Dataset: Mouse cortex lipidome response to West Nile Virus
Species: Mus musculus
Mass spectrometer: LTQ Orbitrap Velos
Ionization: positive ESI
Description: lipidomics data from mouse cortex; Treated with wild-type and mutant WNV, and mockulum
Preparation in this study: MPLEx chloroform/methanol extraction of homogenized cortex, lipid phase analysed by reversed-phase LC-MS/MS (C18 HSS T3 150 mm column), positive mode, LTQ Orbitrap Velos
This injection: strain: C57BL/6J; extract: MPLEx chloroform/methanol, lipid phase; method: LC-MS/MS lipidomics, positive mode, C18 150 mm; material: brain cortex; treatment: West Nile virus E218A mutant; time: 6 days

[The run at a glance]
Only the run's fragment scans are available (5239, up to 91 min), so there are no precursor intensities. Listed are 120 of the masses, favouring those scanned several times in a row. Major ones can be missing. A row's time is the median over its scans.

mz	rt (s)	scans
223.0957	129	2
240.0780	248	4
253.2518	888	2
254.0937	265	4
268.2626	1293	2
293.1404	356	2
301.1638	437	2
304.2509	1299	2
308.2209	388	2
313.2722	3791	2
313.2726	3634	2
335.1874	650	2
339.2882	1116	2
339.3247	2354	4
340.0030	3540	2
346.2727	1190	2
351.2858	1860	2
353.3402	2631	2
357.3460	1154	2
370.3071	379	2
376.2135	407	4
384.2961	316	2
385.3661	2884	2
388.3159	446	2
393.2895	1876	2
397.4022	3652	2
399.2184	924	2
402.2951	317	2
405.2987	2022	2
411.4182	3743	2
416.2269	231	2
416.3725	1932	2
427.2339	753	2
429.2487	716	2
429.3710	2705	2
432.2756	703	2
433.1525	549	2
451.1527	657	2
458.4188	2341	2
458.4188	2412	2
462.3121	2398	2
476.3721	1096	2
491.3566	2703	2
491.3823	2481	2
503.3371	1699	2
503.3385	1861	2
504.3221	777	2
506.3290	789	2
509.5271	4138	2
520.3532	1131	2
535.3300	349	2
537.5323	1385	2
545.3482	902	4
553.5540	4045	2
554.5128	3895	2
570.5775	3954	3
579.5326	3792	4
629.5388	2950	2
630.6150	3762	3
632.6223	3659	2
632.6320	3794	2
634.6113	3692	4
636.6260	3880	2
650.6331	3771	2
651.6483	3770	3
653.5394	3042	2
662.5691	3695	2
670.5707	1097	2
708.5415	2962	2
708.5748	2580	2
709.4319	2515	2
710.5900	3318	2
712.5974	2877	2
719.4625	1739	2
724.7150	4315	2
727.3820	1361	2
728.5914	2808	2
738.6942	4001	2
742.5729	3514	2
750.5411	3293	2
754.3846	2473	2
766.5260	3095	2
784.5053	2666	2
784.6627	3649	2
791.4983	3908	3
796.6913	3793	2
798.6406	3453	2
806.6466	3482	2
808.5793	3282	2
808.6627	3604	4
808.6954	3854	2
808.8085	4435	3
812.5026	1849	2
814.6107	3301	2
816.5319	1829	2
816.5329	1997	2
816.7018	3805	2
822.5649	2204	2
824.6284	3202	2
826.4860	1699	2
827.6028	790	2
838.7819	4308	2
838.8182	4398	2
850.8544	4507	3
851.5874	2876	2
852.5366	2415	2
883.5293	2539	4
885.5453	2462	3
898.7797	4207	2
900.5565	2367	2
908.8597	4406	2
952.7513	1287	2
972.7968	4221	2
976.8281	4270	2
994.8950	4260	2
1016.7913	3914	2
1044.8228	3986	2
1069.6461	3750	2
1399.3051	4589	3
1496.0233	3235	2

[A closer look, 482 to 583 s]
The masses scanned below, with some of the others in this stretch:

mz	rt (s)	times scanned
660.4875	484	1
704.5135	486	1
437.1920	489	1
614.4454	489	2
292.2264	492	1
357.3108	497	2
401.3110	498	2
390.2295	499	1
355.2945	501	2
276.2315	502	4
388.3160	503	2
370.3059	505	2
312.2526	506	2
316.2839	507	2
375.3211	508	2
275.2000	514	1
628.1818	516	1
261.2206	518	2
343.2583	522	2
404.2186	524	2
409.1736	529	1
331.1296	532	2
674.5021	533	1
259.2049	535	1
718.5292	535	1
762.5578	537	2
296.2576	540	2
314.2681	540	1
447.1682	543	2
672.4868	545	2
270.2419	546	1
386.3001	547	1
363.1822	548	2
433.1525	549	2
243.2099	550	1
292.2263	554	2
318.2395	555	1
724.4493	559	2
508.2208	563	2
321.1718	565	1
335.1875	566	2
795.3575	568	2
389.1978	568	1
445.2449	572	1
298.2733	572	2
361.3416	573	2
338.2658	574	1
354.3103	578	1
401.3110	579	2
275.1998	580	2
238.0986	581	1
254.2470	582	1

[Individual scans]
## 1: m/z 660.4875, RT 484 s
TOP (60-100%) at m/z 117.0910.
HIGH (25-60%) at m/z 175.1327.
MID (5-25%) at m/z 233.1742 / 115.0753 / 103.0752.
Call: Likely formula C32H66O12 ([M+NH4]+, ion C32H70NO12+). Confidence 0.95.
Annotated peaks:
233.1742 C12H25O4+
175.1327 C9H19O3+
117.0910 C6H13O2+
115.0753 C6H11O2+
103.0752 C5H11O2+
Possible structures for C32H66O12 [M+NH4]+ (probability):
CC(O)COC(C)COC(C)COC(C)COC(C)COC(C)COC(C)COC(C)COC(C)COC(C)COCCO (in silico): 8%
CC(CO)OCC(C)OCC(C)OCC(C)OCC(C)OCC(C)OCC(C)OCC(C)OCC(C)OCC(C)OCCO (in silico): 6%
CCOCC(O)COC(C)COC(C)COC(C)COC(C)COC(C)COC(C)COC(C)COC(C)COC(C)CO: 4%
something else: 82%

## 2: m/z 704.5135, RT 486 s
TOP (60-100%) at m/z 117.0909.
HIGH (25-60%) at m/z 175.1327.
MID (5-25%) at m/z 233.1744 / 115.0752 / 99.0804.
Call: By mass alone: 117.0909 C6H13O2+, 115.0752 C6H11O2+, 99.0804 C6H11O+.

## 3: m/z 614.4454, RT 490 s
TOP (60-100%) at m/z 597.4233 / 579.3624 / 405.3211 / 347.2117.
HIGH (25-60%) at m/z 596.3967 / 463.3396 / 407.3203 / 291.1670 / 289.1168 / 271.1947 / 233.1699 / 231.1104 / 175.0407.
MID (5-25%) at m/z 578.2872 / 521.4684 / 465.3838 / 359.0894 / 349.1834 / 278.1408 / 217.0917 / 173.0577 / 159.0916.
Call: The ion is C30H64NO11+. This scan alone may not settle the call.

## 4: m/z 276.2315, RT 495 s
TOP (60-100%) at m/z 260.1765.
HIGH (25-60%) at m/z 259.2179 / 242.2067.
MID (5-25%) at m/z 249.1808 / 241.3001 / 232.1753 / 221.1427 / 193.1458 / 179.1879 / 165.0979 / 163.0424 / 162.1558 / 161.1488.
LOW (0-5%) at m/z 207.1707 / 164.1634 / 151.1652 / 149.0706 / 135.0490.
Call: The ion is C18H30NO+. This scan alone may not settle the call. Much of the strong signal is not assigned to this ion.

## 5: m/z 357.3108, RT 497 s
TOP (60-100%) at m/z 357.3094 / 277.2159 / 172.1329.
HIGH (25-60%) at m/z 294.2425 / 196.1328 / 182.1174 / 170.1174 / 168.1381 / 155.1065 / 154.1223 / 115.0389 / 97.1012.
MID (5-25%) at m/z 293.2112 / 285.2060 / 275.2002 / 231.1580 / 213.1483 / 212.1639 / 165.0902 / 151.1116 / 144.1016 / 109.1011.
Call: Best ion formula, uncertain: C20H41N2O3+. The call may need more than this one scan. Confidence 0.55.
Annotated peaks:
357.3094 precursor
294.2425 C18H32NO2+
213.1483 C12H21O3+
212.1639 C12H22NO2+
196.1328 C11H18NO2+
182.1174 C10H16NO2+
172.1329 C9H18NO2+
170.1174 C9H16NO2+
168.1381 C10H18NO+
165.0902 C10H13O2+
155.1065 C9H15O2+
154.1223 C9H16NO+
151.1116 C10H15O+
144.1016 C7H14NO2+
115.0389 C5H7O3+
109.1011 C8H13+
97.1012 C7H13+
Possible structures for C20H40N2O3 [M+H]+ (probability):
carboxymethyl-dimethyl-[3-(tridecanoylamino)propyl]azanium, CCCCCCCCCCCCC(=O)NCCC[N+](C)(C)CC(=O)[O-]: 15%
2,5-diaminopentanoic acid pentadecanoic acid, CCCCCCCCCCCCCCC(=O)NC(CCCN)C(=O)O: 10%
something else: 75%

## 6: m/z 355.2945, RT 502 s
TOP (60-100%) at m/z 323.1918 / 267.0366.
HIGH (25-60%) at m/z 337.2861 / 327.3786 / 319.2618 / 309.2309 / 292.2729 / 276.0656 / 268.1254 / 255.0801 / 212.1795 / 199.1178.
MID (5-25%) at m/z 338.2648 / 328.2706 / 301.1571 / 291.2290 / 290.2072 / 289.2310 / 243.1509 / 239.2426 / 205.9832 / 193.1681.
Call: Best ion formula, uncertain: C20H39N2O3+. Much of the strong signal is not assigned to this ion.

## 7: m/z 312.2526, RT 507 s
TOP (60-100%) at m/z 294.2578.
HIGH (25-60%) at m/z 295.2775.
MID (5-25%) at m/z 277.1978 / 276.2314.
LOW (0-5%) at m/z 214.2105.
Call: The ion is C18H34NO3+. This scan alone may not settle the call. Much of the strong signal is not assigned to this ion.

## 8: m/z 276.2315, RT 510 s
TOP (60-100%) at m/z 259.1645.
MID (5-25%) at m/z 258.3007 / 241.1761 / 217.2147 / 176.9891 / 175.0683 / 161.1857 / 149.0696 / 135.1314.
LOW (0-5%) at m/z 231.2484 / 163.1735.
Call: The ion is C18H30NO+. This scan alone may not settle the call. Much of the strong signal is not assigned to this ion.

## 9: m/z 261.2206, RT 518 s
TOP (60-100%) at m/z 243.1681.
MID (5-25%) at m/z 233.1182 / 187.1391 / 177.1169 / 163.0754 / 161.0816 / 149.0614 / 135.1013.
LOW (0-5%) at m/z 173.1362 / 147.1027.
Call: The ion is C18H29O+. This scan alone may not settle the call. Much of the strong signal is not assigned to this ion.

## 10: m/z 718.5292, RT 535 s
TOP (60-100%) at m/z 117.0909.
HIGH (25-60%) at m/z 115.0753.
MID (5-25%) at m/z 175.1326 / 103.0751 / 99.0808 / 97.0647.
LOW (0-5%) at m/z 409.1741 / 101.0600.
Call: Likely formula C35H72O13 ([M+NH4]+, ion C35H76NO13+). Confidence 0.95.
Annotated peaks:
175.1326 C9H19O3+
117.0909 C6H13O2+
115.0753 C6H11O2+
103.0751 C5H11O2+
101.0600 C5H9O2+
99.0808 C6H11O+
97.0647 C6H9O+
Possible structures for C35H72O13 [M+NH4]+ (probability):
CC(O)COC(C)COC(C)COC(C)COC(C)COC(C)COC(C)COC(C)COC(C)COC(C)COC(C)COCCO (in silico): 12%
CC(CO)OCC(C)OCC(C)OCC(C)OCC(C)OCC(C)OCC(C)OCC(C)OCC(C)OCC(C)OCC(C)OCCO (in silico): 4%
something else: 84%

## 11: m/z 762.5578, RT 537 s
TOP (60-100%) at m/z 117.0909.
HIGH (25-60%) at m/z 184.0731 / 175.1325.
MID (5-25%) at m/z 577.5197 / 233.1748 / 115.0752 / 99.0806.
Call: By mass alone: 117.0909 C6H13O2+, 115.0752 C6H11O2+, 99.0806 C6H11O+.

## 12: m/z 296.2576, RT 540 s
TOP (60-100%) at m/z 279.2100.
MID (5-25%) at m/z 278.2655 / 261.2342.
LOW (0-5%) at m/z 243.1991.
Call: The ion is C18H34NO2+. Another ion of the same compound would help confirm this. Much of the strong signal is not assigned to this ion.

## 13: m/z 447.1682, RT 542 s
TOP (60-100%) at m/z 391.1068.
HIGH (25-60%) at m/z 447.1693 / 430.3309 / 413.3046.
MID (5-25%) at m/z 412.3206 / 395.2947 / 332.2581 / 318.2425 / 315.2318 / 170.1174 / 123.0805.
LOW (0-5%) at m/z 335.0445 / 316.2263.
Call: Mass differences fit C4H8 to 391.1068. By mass alone: 123.0805 C8H11O+.

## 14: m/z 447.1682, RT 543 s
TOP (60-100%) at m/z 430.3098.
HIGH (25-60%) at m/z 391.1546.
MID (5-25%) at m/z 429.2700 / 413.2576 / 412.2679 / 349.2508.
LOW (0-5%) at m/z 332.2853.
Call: Best ion formula, uncertain: C21H27N4O5S+. Much of the strong signal is not assigned to this ion.

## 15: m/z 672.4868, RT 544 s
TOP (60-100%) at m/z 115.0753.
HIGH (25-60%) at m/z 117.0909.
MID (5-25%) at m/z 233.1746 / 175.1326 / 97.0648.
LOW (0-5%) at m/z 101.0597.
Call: Likely formula C33H66O12 ([M+NH4]+, ion C33H70NO12+). Confidence 0.85.
Annotated peaks:
233.1746 C12H25O4+
175.1326 C9H19O3+
117.0909 C6H13O2+
115.0753 C6H11O2+
101.0597 C5H9O2+
97.0648 C6H9O+
Possible structures for C33H66O12 [M+NH4]+ (probability):
CC(O)COC(C)COC(C)COC(C)COC(C)COC(C)COC(C)COC(C)COC(C)COC(C)COCC1CO1 (in silico): 13%
something else: 87%

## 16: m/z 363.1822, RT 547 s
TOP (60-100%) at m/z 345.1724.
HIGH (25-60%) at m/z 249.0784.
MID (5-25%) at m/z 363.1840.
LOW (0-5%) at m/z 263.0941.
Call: The ion is C20H28ClN2O2+. Confidence 0.97.
Annotated peaks:
363.1840 precursor
345.1724 C20H26ClN2O+ loss of H2O
263.0941 C14H16ClN2O+
249.0784 C13H14ClN2O+

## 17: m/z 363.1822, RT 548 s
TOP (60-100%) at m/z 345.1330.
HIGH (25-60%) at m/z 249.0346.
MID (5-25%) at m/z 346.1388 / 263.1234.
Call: The ion is C20H28ClN2O2+. This scan alone may not settle the call. Much of the strong signal is not assigned to this ion.

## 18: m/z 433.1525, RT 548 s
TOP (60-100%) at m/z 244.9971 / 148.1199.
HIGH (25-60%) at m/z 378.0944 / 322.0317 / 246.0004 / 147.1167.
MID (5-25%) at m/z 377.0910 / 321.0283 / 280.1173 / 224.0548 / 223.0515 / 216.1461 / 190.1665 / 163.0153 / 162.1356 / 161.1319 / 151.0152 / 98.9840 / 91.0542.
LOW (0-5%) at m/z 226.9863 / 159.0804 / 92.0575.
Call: Mass differences fit C4H8 to 377.0910. By mass alone: 161.1319 C12H17+, 147.1167 C11H15+, 91.0542 C7H7+.

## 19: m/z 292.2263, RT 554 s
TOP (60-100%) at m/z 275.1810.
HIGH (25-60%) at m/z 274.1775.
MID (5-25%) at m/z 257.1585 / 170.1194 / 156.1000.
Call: The ion is C18H30NO2+. This scan alone may not settle the call. Much of the strong signal is not assigned to this ion.

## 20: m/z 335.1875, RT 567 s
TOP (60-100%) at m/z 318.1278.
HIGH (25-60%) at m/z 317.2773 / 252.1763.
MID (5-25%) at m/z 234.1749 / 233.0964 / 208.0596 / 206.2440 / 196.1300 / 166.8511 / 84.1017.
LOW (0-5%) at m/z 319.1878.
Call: The ion is C19H28ClN2O+. This scan alone may not settle the call. Much of the strong signal is not assigned to this ion.

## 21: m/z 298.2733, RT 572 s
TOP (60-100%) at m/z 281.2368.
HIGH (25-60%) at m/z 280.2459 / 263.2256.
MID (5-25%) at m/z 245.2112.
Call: Best ion formula, uncertain: C18H36NO2+.

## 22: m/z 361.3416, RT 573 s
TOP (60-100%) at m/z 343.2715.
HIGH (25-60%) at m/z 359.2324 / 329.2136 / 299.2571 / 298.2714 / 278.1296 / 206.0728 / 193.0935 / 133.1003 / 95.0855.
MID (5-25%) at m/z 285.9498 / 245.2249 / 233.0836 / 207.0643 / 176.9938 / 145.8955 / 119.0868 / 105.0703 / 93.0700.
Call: By mass alone: 105.0703 C8H9+, 95.0855 C7H11+, 93.0700 C7H9+.

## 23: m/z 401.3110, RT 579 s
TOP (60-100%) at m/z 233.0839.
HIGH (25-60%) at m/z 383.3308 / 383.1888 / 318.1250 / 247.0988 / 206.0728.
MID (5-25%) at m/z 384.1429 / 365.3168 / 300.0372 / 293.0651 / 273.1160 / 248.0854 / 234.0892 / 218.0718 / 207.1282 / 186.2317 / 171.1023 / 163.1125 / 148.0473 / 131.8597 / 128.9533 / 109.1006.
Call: By mass alone: 171.1023 C9H15O3+, 163.1125 C11H15O+, 109.1006 C8H13+.

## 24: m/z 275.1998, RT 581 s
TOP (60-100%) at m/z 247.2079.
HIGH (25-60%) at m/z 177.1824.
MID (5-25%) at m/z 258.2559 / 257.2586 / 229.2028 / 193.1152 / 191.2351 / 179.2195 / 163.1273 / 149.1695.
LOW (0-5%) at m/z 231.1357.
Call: The ion is C18H27O2+. This scan alone may not settle the call.

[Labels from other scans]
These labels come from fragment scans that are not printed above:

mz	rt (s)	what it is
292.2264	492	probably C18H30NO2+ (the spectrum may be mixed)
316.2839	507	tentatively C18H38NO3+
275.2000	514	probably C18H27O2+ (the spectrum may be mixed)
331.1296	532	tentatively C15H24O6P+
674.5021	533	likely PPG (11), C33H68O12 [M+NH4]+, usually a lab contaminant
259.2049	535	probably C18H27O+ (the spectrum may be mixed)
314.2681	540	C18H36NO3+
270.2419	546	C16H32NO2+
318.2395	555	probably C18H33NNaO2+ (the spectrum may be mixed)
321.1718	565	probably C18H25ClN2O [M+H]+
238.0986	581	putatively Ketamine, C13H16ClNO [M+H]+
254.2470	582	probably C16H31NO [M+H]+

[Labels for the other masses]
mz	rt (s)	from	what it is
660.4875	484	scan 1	probably C32H66O12 [M+NH4]+
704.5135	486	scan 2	unknown
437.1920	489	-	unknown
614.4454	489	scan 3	probably C30H64NO11+
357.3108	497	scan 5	tentatively C20H41N2O3+
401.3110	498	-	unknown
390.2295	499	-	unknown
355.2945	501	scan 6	tentatively C20H39N2O3+ (the spectrum may be mixed)
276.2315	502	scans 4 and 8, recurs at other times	probably C18H30NO+ (the spectrum may be mixed) (perhaps background, or a peak's tail)
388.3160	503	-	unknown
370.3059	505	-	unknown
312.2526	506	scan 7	probably C18H34NO3+ (the spectrum may be mixed)
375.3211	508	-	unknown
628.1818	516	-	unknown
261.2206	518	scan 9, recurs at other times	probably C18H29O+ (the spectrum may be mixed) (perhaps background, or a peak's tail)
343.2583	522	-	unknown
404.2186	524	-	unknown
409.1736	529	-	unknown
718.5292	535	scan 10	probably C35H72O13 [M+NH4]+
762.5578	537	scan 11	unknown
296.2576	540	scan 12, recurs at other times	probably C18H34NO2+ (the spectrum may be mixed) (perhaps background, or a peak's tail)
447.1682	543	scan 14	tentatively C21H27N4O5S+ (the spectrum may be mixed)
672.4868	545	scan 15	probably C33H66O12 [M+NH4]+
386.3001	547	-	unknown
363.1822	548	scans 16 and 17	C20H28ClN2O2+
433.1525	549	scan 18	unknown
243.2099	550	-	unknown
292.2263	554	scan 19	probably C18H30NO2+ (the spectrum may be mixed)
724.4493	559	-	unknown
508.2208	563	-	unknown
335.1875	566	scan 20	probably C19H28ClN2O+ (the spectrum may be mixed)
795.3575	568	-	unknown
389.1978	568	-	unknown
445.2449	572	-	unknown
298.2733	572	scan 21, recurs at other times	tentatively C18H36NO2+ (perhaps background, or a peak's tail)
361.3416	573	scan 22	unknown
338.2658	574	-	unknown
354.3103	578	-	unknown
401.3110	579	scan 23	unknown
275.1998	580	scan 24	probably C18H27O2+